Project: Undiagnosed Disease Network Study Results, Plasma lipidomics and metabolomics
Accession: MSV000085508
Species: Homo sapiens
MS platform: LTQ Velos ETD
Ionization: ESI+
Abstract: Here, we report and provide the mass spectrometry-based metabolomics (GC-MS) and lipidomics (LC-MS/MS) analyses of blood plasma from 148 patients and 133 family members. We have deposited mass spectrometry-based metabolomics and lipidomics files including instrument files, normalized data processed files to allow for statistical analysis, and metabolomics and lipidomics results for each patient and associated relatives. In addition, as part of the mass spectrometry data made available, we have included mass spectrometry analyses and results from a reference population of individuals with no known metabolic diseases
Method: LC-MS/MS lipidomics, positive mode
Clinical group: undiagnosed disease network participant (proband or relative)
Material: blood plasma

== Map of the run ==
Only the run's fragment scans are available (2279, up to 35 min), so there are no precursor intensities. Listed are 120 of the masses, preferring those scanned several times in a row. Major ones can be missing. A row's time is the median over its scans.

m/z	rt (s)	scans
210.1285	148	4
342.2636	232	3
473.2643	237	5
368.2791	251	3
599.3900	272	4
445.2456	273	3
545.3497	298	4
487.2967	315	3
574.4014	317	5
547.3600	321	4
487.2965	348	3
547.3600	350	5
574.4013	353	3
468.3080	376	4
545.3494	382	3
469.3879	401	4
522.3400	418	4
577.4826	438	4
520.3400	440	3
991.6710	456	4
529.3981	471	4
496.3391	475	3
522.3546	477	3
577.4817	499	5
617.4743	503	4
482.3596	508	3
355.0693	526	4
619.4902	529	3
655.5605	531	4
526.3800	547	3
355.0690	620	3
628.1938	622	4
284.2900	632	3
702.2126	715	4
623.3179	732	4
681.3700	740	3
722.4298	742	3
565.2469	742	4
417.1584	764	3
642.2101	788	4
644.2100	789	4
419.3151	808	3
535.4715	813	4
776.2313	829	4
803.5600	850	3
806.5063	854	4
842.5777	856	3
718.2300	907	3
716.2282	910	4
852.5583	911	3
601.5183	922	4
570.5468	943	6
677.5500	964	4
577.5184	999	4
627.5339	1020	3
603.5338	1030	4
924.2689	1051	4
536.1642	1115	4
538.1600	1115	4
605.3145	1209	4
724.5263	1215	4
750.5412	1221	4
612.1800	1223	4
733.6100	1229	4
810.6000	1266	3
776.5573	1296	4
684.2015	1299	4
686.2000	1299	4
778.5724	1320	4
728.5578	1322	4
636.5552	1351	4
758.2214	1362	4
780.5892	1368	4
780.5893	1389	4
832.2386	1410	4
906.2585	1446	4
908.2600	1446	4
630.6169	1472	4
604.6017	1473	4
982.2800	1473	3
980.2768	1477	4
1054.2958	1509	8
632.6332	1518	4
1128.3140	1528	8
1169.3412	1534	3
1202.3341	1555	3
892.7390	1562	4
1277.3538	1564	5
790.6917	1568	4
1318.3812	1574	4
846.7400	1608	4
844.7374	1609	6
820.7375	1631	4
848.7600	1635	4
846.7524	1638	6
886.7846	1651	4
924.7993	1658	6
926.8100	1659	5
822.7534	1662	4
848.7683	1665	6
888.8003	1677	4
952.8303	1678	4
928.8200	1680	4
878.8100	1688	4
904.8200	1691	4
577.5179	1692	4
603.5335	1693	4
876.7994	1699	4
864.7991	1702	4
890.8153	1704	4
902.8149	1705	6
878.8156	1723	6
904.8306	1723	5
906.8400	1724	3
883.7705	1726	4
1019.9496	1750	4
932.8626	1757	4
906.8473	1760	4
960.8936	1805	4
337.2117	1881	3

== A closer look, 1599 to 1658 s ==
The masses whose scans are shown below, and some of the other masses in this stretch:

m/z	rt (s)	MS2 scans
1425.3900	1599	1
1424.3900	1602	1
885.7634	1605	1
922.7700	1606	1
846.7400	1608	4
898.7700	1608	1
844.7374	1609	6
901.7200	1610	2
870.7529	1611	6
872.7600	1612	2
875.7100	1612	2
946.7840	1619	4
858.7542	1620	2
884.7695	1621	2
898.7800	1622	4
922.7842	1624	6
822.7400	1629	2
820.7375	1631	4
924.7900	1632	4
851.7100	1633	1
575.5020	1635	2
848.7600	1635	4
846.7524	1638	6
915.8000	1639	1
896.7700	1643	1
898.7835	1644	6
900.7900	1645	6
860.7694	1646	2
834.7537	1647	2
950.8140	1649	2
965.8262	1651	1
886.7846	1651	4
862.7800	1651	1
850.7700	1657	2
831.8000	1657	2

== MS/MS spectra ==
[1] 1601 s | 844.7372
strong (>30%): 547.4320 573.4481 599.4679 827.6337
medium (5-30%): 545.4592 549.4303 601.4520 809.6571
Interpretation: Ion formula probably C53H98NO6+. Some main peaks are unassigned, so the spectrum may be mixed.

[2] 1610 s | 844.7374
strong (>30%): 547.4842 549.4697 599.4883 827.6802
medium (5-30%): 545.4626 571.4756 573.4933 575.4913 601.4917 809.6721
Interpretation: Ion formula C53H98NO6+; adduct and structure open.

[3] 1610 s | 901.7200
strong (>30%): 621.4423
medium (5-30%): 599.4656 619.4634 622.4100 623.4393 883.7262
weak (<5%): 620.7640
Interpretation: Ion formula C57H98NaO6+; adduct and structure open. A better scan would help confirm this. Some main peaks are unassigned, so the spectrum may be mixed.

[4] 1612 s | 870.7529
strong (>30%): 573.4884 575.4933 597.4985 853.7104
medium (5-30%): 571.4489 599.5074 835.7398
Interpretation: Ion formula C55H100NO6+; adduct and structure open. A better scan would help confirm this.

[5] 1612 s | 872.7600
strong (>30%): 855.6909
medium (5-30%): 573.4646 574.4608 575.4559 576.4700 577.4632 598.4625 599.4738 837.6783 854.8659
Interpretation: Ion formula C55H100NO6+; adduct and structure open. What was isolated is the M+2 isotope of that ion.

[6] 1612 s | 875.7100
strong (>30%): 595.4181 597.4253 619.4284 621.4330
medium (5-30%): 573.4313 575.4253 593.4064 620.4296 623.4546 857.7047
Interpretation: Ion formula C55H96NaO6+; adduct and structure open. A better scan would help confirm this.

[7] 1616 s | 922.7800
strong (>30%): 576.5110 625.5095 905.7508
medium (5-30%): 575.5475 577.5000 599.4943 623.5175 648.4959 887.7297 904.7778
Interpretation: Ion formula C59H104NO6+; adduct and structure open. A better scan would help confirm this.

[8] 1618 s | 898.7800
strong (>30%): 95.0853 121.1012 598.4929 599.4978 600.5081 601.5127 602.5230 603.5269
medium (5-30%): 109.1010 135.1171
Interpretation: Ion formula probably C57H104NO6+. A better scan would help confirm this.

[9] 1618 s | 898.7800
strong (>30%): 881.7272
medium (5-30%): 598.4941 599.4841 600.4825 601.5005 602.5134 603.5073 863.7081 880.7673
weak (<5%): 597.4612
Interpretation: Ion formula probably C57H104NO6+. Some main peaks are unassigned, so the spectrum may be mixed.

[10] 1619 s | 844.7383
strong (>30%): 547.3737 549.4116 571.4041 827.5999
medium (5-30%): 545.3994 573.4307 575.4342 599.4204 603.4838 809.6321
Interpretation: Ion formula C53H98NO6+; adduct and structure open. A better scan would help confirm this. Some main peaks are unassigned, so the spectrum may be mixed.

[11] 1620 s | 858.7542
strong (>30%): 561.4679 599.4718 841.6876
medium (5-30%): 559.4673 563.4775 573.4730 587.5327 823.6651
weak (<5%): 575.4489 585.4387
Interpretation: Ion formula probably C54H100NO6+. Some main peaks are unassigned, so the spectrum may be mixed.

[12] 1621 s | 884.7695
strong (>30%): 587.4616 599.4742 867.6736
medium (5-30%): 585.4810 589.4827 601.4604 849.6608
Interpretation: Ion formula probably C56H102NO6+. Some main peaks are unassigned, so the spectrum may be mixed.

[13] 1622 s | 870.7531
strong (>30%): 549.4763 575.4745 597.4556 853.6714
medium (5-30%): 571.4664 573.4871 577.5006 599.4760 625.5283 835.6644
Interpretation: Ion formula C55H100NO6+; adduct and structure open. Some main peaks are unassigned, so the spectrum may be mixed.

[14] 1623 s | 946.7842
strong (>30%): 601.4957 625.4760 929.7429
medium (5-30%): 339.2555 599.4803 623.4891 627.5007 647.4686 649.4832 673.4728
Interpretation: Ion formula probably C61H104NO6+.

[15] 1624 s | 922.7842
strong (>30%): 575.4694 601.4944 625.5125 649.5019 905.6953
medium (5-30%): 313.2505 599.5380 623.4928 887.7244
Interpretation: Ion formula C59H104NO6+; adduct and structure open. Some main peaks are unassigned, so the spectrum may be mixed.

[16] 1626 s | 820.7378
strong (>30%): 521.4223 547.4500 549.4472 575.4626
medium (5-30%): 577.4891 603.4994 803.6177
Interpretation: Ion formula probably C51H98NO6+.

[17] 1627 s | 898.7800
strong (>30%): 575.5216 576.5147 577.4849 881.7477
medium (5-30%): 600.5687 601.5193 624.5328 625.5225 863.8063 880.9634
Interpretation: Ion formula C57H104NO6+; adduct and structure open. A better scan would help confirm this.

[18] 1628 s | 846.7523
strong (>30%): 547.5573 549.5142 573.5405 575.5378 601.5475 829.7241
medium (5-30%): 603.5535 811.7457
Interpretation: Ion formula C53H100NO6+; adduct and structure open. A better scan would help confirm this.

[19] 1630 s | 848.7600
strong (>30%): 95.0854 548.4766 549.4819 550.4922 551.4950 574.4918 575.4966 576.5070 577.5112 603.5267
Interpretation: Ion formula C53H100NO6+; adduct and structure open. What was isolated is the M+2 isotope of that ion.

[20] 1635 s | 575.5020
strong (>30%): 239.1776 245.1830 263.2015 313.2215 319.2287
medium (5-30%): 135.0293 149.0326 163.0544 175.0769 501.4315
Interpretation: Ion formula probably C37H67O4+.

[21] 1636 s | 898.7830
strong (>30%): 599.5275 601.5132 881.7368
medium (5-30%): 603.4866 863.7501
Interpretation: Ion formula C57H104NO6+; adduct and structure open. A better scan would help confirm this.

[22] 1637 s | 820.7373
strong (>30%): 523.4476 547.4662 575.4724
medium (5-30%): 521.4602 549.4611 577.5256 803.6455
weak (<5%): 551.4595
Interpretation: Ion formula C51H98NO6+; adduct and structure open. A better scan would help confirm this. Some main peaks are unassigned, so the spectrum may be mixed.

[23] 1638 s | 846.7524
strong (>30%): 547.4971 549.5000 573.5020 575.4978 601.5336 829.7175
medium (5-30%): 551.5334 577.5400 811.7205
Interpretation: Ion formula probably C53H100NO6+.

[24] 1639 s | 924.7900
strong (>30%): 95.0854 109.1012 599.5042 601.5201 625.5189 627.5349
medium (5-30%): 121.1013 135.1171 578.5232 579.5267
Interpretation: Ion formula probably C59H104NO6+.

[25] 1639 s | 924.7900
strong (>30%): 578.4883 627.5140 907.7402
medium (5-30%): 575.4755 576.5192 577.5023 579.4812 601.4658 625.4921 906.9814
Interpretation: Ion formula C59H104NO6+; adduct and structure open. What was isolated is the M+2 isotope of that ion.

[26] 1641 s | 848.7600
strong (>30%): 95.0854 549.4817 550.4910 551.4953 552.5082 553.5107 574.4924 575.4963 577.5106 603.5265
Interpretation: Ion formula C53H100NO6+; adduct and structure open. What was isolated is the M+2 isotope of that ion.

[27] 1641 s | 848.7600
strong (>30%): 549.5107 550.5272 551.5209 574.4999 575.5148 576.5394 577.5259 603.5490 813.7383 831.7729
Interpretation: Ion formula C53H100NO6+; adduct and structure open. What was isolated is the M+2 isotope of that ion.

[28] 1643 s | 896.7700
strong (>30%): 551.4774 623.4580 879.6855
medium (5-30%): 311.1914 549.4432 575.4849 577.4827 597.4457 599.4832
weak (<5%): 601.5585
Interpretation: Ion formula probably C57H102NO6+. Some main peaks are unassigned, so the spectrum may be mixed.

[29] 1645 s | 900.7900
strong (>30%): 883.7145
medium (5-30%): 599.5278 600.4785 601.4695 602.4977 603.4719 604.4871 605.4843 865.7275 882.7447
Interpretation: Ion formula probably C57H104NO6+. What was isolated is the M+2 isotope of that ion.

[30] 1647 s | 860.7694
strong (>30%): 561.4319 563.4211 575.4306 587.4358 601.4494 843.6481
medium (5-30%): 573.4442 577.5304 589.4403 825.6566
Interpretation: Ion formula C54H102NO6+; adduct and structure open. A better scan would help confirm this. Some main peaks are unassigned, so the spectrum may be mixed.

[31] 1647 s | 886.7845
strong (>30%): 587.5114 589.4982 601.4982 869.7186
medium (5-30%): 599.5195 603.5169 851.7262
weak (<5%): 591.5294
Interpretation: Ion formula probably C56H104NO6+. Some main peaks are unassigned, so the spectrum may be mixed.

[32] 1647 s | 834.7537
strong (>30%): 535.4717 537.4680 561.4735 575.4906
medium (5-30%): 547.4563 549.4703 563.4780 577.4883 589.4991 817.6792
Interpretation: Ion formula C52H100NO6+; adduct and structure open.
Peak assignments: 575.4906 C36H65NO4+•; 561.4735 C35H63NO4+•; 535.4717 C34H63O4+

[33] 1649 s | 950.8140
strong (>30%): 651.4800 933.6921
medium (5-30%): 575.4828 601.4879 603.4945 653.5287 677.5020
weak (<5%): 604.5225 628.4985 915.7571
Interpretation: Ion formula probably C61H108NO6+. Some main peaks are unassigned, so the spectrum may be mixed.

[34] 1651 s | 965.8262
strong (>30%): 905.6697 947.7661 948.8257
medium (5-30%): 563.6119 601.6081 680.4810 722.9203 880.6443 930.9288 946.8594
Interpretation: Ion formula probably C61H109N2O6+. Another ion of the same compound would help confirm this.

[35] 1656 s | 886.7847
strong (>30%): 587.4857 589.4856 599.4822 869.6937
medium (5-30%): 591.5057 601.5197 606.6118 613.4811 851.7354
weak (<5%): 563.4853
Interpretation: Ion formula C56H104NO6+; adduct and structure open. Some main peaks are unassigned, so the spectrum may be mixed.

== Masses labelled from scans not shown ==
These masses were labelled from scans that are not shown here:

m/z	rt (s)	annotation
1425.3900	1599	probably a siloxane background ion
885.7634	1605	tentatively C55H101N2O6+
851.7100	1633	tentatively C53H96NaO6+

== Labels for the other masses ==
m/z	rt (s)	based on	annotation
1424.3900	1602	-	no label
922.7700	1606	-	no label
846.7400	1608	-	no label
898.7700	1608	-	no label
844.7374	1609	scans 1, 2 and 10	tentatively C53H98NO6+ (the spectrum may be mixed)
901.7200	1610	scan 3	probably C57H98NaO6+ (the spectrum may be mixed)
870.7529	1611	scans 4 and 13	probably C55H100NO6+
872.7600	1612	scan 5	perhaps an isotope peak of C55H100NO6+
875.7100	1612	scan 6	probably C55H96NaO6+
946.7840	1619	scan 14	tentatively C61H104NO6+
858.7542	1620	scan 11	tentatively C54H100NO6+ (the spectrum may be mixed)
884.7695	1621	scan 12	tentatively C56H102NO6+ (the spectrum may be mixed)
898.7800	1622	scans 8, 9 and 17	tentatively C57H104NO6+
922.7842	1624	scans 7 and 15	probably C59H104NO6+
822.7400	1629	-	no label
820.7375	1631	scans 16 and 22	tentatively C51H98NO6+
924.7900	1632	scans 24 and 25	perhaps an isotope peak of C59H104NO6+
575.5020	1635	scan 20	tentatively C37H67O4+
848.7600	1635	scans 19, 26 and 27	perhaps an isotope peak of C53H100NO6+
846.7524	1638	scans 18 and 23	probably C53H100NO6+
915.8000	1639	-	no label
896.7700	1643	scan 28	tentatively C57H102NO6+ (the spectrum may be mixed)
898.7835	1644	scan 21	probably C57H104NO6+
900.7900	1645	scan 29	perhaps an isotope peak of C57H104NO6+
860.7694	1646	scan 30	probably C54H102NO6+ (the spectrum may be mixed)
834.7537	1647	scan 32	C52H100NO6+
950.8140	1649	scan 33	tentatively C61H108NO6+ (the spectrum may be mixed)
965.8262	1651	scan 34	tentatively C61H109N2O6+
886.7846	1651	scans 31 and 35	tentatively C56H104NO6+ (the spectrum may be mixed)
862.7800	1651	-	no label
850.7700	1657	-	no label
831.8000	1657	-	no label